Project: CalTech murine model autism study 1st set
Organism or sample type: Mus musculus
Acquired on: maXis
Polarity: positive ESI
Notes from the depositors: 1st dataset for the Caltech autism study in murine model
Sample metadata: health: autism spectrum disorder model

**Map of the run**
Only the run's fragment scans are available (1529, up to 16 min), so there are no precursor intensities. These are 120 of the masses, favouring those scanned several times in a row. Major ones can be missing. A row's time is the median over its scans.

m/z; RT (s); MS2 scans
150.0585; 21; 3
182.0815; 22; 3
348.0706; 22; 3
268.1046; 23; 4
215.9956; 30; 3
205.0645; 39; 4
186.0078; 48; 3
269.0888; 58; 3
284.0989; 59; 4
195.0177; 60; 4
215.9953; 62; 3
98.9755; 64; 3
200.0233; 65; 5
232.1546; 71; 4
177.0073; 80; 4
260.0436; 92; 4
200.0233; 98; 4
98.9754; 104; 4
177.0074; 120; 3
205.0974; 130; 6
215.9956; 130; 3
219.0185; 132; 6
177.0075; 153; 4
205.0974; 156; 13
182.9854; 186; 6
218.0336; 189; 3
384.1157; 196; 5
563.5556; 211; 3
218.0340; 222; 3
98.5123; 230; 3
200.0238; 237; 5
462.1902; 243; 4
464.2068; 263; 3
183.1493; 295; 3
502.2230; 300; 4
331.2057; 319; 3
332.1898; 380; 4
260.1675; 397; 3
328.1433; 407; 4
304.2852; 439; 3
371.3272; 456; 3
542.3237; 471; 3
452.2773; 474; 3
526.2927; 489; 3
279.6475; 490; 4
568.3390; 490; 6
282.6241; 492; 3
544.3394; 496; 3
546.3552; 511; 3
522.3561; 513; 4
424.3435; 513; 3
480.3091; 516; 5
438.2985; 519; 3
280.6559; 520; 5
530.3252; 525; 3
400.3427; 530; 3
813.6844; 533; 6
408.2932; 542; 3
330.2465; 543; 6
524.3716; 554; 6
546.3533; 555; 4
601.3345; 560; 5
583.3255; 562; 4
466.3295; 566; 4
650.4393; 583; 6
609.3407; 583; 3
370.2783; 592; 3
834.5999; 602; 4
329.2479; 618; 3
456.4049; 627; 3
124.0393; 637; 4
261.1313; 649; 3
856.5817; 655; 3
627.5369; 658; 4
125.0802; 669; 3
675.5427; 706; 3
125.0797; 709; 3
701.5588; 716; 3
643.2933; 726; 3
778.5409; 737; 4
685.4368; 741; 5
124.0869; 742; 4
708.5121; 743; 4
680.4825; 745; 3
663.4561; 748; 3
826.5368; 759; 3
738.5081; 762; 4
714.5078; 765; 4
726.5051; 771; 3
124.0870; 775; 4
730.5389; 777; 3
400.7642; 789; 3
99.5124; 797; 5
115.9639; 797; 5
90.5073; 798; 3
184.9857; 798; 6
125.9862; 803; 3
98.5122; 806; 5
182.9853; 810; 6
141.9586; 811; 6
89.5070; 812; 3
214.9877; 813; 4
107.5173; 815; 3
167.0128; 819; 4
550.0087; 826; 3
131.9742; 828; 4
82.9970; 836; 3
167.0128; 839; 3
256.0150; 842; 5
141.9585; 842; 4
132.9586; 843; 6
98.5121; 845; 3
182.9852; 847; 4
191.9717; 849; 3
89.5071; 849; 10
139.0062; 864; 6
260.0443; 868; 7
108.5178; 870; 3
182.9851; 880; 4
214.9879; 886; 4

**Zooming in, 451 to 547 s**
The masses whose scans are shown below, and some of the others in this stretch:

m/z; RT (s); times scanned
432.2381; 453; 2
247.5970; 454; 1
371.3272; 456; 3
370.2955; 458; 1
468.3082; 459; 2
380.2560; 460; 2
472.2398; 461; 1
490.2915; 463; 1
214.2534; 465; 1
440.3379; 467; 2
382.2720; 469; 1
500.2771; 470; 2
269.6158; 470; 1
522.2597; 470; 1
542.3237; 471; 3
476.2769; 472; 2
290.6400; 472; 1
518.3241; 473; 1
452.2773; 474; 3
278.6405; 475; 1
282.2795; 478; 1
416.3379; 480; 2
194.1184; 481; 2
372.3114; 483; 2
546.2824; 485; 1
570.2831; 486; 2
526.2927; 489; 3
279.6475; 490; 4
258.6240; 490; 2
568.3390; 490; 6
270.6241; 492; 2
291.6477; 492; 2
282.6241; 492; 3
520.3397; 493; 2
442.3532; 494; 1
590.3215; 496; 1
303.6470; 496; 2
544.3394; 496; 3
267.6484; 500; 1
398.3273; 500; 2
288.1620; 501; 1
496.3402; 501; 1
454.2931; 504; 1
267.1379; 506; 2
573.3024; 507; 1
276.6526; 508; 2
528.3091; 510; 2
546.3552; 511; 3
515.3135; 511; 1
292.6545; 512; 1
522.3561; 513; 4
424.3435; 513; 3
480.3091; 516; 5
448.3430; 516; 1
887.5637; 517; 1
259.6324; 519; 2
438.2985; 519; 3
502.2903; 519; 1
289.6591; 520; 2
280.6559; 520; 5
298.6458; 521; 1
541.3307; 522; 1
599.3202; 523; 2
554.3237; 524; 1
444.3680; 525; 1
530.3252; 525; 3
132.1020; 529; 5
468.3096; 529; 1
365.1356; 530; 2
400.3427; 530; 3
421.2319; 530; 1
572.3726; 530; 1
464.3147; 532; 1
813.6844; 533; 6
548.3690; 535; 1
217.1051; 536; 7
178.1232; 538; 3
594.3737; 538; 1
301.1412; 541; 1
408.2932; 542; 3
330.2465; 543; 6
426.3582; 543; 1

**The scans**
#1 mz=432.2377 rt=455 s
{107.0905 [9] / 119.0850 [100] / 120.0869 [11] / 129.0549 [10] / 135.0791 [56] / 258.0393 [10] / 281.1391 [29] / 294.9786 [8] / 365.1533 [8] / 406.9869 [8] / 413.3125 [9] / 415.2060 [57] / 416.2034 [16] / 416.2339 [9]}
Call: The ion is C24H34NO6+.

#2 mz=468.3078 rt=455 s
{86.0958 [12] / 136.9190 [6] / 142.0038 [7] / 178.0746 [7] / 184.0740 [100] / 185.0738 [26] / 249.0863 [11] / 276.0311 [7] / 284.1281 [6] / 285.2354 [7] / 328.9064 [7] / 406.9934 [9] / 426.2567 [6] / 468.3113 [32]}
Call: Tentative composition C22H47NO7P+. Estimated probability 0.87.
Assigned peaks:
  86.0958: C5H12N+
  184.0740: C5H15NO4P+
  468.3113: precursor

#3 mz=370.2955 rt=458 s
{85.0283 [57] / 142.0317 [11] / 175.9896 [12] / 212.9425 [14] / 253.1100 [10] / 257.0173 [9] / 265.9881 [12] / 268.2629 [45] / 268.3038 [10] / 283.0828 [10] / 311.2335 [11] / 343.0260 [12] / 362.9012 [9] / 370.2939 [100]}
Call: Tentative composition C21H40NO4+.

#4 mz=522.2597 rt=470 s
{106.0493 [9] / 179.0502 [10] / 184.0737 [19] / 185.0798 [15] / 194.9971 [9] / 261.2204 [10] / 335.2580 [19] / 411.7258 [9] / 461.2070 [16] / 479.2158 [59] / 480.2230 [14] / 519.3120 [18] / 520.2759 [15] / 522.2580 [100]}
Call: Tentatively the lipid LPE 20:5 (C25H42NO7P, [M+Na]+). This ion alone may not settle the call. Estimated probability 0.60.
Assigned peaks:
  106.0493: C3H8NO3+
  179.0502: C13H7O+
  461.2070: C23H35NaO6P+ loss of C2H7NO
  479.2158: C23H37NaO7P+ loss of C2H5N
  480.2230: C23H38NaO7P+•
  522.2580: precursor

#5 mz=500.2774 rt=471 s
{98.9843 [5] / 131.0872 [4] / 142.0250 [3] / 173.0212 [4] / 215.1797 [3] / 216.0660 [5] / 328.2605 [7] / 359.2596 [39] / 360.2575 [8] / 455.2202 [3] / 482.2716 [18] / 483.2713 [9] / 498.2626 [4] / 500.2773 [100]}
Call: Appears at about the same time as scan 4, and together they fit one molecule, C25H42NO7P, as [M+Na]+ there and [M+H]+ here. Likely the lipid LPE 20:5 (C25H42NO7P, [M+H]+). Estimated probability 0.75.
Assigned peaks:
  98.9843: H4O4P+
  173.0212: C3H10O6P+
  215.1797: C16H23+
  216.0660: C12H10NO3+
  359.2596: C23H35O3+
  455.2202: C23H36O7P+ loss of C2H7N
  483.2713: C25H42NO6P+•
  500.2773: precursor

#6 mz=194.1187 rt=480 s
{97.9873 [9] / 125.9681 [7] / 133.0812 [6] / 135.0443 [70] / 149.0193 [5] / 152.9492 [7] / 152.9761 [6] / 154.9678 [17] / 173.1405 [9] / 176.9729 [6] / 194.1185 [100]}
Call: Tentative composition C11H16NO2+. A better scan would help confirm this. Estimated probability 0.81.
Assigned peaks:
  135.0443: C8H7O2+ loss of C3H9N
  194.1185: precursor

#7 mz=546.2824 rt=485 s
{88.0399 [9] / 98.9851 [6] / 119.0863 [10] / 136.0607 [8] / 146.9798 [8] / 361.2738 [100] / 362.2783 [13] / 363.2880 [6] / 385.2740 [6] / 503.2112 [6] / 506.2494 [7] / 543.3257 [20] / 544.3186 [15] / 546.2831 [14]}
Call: Tentative composition C26H45NO9P+. Estimated probability 0.75.
Assigned peaks:
  88.0399: C3H6NO2+
  98.9851: H4O4P+
  119.0863: C9H11+
  136.0607: C4H10NO4+
  361.2738: C23H37O3+
  363.2880: C23H39O3+
  506.2494: C23H41NO9P+ loss of C3H4
  546.2831: precursor

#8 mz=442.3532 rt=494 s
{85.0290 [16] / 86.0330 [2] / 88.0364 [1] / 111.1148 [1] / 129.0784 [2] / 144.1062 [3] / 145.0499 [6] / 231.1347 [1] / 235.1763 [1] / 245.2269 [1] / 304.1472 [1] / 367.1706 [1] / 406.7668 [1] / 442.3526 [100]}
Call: Tentative composition C25H48NO5+. Estimated probability 0.61. Likely class: Fatty Acyls.
Assigned peaks:
  85.0290: C4H5O2+
  145.0499: C6H9O4+
  442.3526: precursor

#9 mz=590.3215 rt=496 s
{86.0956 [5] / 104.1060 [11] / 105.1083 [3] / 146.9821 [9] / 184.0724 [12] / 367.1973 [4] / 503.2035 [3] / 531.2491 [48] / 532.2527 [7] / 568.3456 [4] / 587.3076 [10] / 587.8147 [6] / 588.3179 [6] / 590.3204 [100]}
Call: Likely the lipid LPC 22:6 (C30H50NO7P, [M+Na]+). Estimated probability 0.77.
Assigned peaks:
  86.0956: C5H12N+
  104.1060: C5H14NO+
  146.9821: C2H5NaO4P+
  531.2491: C27H41NaO7P+ loss of C3H9N

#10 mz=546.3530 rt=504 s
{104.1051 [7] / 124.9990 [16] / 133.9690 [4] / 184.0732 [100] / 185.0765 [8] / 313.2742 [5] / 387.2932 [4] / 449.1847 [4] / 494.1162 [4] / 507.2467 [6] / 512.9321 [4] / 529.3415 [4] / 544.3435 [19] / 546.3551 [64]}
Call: Likely formula C28H52NO7P ([M+H]+, ion C28H53NO7P+). Estimated probability 0.82.
Assigned peaks:
  124.9990: C2H6O4P+
  184.0732: C5H15NO4P+
  313.2742: C19H37O3+
  546.3551: precursor

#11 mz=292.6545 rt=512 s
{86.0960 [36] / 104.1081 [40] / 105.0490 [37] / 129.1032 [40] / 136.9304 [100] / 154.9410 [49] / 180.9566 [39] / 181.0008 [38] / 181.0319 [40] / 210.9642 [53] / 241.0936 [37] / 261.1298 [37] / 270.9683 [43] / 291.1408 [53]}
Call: Not annotated.

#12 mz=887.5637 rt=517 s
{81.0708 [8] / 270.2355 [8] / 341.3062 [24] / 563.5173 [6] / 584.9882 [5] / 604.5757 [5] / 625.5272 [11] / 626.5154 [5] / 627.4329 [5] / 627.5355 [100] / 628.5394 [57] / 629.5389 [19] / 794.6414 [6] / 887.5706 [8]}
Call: Likely the lipid PI 38:4 (C47H83O13P, [M+H]+). Estimated probability 0.75.
Assigned peaks:
  81.0708: C6H9+
  341.3062: C21H41O3+
  627.5355: C41H71O4+
  628.5394: C41H72O4+•
  887.5706: precursor

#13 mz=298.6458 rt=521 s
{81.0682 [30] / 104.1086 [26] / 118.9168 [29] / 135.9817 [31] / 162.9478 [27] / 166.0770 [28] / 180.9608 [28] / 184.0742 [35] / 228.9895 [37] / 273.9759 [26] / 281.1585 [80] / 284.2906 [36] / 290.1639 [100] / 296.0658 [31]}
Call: No confident match or formula.

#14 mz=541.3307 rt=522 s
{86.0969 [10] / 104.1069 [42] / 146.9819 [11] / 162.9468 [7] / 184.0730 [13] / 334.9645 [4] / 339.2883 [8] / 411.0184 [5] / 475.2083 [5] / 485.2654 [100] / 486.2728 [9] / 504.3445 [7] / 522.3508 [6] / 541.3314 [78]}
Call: No annotation.

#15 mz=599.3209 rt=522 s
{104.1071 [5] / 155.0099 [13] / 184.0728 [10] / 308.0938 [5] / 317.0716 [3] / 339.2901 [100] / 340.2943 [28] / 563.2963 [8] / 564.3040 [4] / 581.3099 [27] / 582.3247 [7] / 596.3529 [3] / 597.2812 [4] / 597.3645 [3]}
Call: Likely the lipid LPI 18:1 (C27H51O12P, [M+H]+). Estimated probability 0.70.
Assigned peaks:
  155.0099: C3H8O5P+
  339.2901: C21H39O3+
  563.2963: C27H48O10P+ loss of 2 H2O
  581.3099: C27H50O11P+ loss of H2O

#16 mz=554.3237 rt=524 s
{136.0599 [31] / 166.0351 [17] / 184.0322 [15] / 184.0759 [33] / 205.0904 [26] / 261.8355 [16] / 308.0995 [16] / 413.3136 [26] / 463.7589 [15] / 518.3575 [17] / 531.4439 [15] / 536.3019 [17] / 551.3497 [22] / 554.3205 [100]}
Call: Tentative composition C29H49NO7P+. A better scan would help confirm this.

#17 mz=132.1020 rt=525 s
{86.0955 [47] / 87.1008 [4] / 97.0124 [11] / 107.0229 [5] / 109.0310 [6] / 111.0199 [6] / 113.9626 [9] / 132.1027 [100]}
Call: [M+H]+ of C6H13NO2; a weak lead is Leucine, CC(C)CC(N)C(=O)O or something close to it. A better scan would help confirm this. Estimated probability 0.52.
Assigned peaks:
  86.0955: C5H12N+ loss of CH2O2
  132.1027: precursor

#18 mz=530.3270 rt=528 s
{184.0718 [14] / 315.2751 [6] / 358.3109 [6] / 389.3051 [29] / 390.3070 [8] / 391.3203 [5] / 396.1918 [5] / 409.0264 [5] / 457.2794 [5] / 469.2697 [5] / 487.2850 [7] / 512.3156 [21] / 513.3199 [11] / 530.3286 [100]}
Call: Tentative composition C27H49NO7P+. A better scan would help confirm this.

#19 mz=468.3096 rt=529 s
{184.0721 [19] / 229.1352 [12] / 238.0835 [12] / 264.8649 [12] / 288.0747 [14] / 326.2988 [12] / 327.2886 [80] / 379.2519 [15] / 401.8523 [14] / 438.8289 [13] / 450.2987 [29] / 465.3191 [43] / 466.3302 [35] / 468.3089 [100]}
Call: Tentative composition C22H47NO7P+.

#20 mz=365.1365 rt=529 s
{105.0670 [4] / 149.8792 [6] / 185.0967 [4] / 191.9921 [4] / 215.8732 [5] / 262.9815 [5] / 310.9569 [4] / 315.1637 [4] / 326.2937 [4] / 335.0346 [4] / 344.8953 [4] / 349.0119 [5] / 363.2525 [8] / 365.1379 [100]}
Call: Tentative composition C20H22NaO5+. This ion alone may not settle the call.

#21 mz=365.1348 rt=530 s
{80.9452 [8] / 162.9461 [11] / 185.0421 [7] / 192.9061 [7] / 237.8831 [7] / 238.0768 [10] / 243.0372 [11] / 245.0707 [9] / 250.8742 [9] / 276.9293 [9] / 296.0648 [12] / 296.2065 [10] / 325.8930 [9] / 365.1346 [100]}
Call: The ion is C20H22NaO5+. This ion alone may not settle the call.

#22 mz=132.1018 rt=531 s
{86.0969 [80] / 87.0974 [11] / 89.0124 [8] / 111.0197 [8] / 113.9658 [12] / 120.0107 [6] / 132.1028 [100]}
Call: [M+H]+ of C6H13NO2; a weak lead is Leucine, CC(C)CC(N)C(=O)O or something close to it. A better scan would help confirm this. Estimated probability 0.57.
Assigned peaks:
  86.0969: C5H12N+ loss of CH2O2
  132.1028: precursor

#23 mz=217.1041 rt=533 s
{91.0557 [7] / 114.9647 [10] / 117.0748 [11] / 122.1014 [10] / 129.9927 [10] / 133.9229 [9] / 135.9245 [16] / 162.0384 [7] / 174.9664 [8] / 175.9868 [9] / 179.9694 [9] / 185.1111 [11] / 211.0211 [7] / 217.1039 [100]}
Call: Likely inorganic or metal-containing ion. A better scan would help confirm this. Estimated probability 0.76.

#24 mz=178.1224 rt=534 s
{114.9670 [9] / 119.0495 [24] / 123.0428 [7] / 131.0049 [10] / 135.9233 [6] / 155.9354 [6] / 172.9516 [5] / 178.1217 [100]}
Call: Tentative composition C11H16NO+.

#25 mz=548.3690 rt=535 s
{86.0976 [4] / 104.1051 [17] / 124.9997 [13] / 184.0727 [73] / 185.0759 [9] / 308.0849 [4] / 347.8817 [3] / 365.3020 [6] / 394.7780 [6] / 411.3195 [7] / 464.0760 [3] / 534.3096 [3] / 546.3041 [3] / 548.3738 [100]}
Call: Likely formula C28H54NO7P ([M+H]+, ion C28H55NO7P+). Estimated probability 0.97.
Assigned peaks:
  86.0976: C5H12N+
  124.9997: C2H6O4P+
  184.0727: C5H15NO4P+
  548.3738: precursor

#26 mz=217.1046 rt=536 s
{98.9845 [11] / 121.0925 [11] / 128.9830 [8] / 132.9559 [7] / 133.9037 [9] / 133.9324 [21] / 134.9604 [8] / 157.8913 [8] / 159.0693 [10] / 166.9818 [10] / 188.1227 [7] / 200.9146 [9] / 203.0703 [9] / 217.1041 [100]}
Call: Likely inorganic or metal-containing ion. A better scan would help confirm this. Estimated probability 0.78.

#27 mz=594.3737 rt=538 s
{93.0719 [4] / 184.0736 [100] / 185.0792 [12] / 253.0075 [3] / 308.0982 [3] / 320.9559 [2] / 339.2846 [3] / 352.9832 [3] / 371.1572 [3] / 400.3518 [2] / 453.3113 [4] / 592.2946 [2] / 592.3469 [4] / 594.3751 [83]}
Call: Tentatively the lipid PC 21:1;O (C29H56NO9P, [M+H]+). A better scan would help confirm this. Estimated probability 0.54.
Assigned peaks:
  184.0736: C5H15NO4P+
  453.3113: C26H46O4P+
  594.3751: precursor

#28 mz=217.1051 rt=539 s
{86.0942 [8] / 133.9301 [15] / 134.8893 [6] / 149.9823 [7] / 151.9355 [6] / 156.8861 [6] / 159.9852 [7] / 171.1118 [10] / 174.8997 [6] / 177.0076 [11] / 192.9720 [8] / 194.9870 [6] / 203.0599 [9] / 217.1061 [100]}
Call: Likely inorganic or metal-containing ion. A better scan would help confirm this. Estimated probability 0.65.

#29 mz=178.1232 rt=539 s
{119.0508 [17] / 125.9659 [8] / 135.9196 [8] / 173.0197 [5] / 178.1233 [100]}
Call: Tentative composition C11H16NO+. A better scan would help confirm this.

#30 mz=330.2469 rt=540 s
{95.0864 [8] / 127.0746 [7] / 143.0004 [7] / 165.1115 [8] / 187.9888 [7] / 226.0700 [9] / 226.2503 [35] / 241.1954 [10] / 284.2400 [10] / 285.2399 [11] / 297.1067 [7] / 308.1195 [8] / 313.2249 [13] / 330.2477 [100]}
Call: Unknown.

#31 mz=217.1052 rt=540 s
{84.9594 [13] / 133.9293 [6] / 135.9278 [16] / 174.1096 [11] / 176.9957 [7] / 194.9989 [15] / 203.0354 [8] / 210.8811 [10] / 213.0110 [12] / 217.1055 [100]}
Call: Likely inorganic or metal-containing ion. A better scan would help confirm this. Estimated probability 0.66.

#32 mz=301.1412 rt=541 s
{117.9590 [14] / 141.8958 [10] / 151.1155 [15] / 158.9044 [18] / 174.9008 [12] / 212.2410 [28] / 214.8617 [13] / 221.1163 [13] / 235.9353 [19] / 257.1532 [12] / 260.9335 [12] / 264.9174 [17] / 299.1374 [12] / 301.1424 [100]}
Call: The ion is C16H22NaO4+. This ion alone may not settle the call. Some main peaks are unassigned, so the spectrum may be mixed.

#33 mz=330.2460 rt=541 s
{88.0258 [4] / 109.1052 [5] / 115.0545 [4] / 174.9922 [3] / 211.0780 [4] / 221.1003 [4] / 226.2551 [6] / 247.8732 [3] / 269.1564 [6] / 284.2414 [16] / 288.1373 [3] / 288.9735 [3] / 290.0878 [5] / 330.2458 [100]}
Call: Neutral losses: CH2O2 to 284.2414.

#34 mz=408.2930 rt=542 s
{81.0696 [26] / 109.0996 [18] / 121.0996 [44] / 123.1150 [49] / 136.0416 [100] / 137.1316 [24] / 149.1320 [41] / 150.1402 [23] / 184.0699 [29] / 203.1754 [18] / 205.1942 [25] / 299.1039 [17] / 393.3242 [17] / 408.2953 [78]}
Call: The ion is C24H42NO2S+. A better scan would help confirm this. Some main peaks are unassigned, so the spectrum may be mixed.

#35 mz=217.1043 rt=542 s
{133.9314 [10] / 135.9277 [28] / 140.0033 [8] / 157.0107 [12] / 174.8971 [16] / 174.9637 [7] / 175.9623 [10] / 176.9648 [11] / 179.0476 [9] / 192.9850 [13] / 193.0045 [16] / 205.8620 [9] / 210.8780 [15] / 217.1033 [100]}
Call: Likely inorganic or metal-containing ion. A better scan would help confirm this. Estimated probability 0.73.

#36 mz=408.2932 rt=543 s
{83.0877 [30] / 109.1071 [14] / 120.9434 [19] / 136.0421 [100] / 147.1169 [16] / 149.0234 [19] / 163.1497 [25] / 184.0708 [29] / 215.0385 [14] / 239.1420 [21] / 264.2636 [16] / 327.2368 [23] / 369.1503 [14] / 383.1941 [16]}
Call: The ion is C24H42NO2S+. A better scan would help confirm this. Some main peaks are unassigned, so the spectrum may be mixed.

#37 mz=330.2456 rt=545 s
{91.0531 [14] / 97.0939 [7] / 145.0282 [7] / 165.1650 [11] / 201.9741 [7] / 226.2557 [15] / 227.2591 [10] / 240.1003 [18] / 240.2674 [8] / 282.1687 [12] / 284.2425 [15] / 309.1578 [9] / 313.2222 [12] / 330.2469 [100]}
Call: Unknown.

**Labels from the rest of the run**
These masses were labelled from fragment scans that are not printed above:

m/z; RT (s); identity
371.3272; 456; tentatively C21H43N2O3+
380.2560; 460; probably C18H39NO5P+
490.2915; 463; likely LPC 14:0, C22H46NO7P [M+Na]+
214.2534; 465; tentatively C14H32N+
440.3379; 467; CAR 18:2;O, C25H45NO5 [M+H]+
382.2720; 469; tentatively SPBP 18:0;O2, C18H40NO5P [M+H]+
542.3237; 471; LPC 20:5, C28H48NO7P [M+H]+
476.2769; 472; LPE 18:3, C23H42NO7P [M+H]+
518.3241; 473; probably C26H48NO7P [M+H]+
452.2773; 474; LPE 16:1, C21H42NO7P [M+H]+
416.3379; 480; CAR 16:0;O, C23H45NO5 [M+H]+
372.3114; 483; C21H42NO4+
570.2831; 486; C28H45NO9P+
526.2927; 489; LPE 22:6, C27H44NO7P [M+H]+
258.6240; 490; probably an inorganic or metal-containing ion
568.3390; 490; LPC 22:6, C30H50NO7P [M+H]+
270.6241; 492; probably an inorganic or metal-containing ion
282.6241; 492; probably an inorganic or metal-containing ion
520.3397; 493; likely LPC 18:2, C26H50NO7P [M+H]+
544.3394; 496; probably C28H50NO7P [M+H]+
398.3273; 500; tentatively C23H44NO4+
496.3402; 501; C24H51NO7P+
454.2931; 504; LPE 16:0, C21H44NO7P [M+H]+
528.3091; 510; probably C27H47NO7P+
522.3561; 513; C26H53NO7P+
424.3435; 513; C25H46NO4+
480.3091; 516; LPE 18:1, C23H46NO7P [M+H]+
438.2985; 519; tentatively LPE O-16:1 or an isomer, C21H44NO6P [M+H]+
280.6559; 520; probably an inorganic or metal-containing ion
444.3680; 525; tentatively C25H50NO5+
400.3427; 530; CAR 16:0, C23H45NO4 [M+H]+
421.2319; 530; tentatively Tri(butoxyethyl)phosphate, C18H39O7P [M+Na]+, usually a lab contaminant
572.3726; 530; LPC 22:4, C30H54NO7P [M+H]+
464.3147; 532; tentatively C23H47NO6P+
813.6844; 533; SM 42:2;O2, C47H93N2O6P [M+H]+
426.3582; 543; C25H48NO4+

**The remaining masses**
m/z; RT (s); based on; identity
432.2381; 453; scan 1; probably C24H34NO6+
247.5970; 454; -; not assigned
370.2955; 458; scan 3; tentatively C21H40NO4+
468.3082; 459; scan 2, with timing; probably [M+H]+ of the molecule that gives 490.2915 (likely LPC 14:0)
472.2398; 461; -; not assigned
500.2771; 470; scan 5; likely LPE 20:5, C25H42NO7P [M+H]+
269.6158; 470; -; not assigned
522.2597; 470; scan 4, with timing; probably [M+Na]+ of the molecule that gives 500.2771 (likely LPE 20:5)
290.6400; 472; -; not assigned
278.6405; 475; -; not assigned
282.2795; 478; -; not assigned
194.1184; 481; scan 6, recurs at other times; tentatively C11H16NO2+ (perhaps background, or a peak's tail)
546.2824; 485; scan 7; tentatively C26H45NO9P+
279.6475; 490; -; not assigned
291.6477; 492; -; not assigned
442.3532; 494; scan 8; tentatively C25H48NO5+
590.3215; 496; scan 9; likely LPC 22:6, C30H50NO7P [M+Na]+
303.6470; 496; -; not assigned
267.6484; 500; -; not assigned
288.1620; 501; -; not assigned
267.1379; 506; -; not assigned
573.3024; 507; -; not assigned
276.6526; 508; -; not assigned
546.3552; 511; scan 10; probably C28H52NO7P [M+H]+
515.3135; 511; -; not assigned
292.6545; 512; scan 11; not assigned
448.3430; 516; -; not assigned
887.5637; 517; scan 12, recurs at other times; likely PI 38:4, C47H83O13P [M+H]+ (perhaps background, or a peak's tail)
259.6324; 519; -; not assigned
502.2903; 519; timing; probably [M+Na]+ of the molecule that gives 480.3091 (LPE 18:1)
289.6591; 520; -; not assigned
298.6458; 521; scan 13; not assigned
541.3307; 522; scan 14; not assigned
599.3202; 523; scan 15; likely LPI 18:1, C27H51O12P [M+H]+
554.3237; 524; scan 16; tentatively C29H49NO7P+
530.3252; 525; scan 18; tentatively C27H49NO7P+
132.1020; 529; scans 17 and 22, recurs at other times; tentatively Leucine or an isomer, C6H13NO2 [M+H]+ (perhaps background, or a peak's tail)
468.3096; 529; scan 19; tentatively C22H47NO7P+
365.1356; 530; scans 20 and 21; tentatively C20H22NaO5+
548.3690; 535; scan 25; probably C28H54NO7P [M+H]+
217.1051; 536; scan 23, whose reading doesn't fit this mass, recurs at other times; not assigned (perhaps background, or a peak's tail)
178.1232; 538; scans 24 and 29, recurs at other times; tentatively C11H16NO+ (perhaps background, or a peak's tail)
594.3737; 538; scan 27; tentatively PC 21:1;O, C29H56NO9P [M+H]+
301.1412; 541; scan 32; probably C16H22NaO4+ (the spectrum may be mixed)
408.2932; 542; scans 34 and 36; probably C24H42NO2S+ (the spectrum may be mixed)
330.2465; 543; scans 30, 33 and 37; not assigned

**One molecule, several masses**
- At 463 s, 2 masses probably come from one molecule, likely LPC 14:0 (C22H46NO7P): 490.2915 [M+Na]+ and 468.3082 [M+H]+.
- At 470 s, 2 masses probably come from one molecule, likely LPE 20:5 (C25H42NO7P): 500.2771 [M+H]+ and 522.2597 [M+Na]+.
- At 516 s, 2 masses probably come from one molecule, LPE 18:1 (C23H46NO7P): 480.3091 [M+H]+ and 502.2903 [M+Na]+.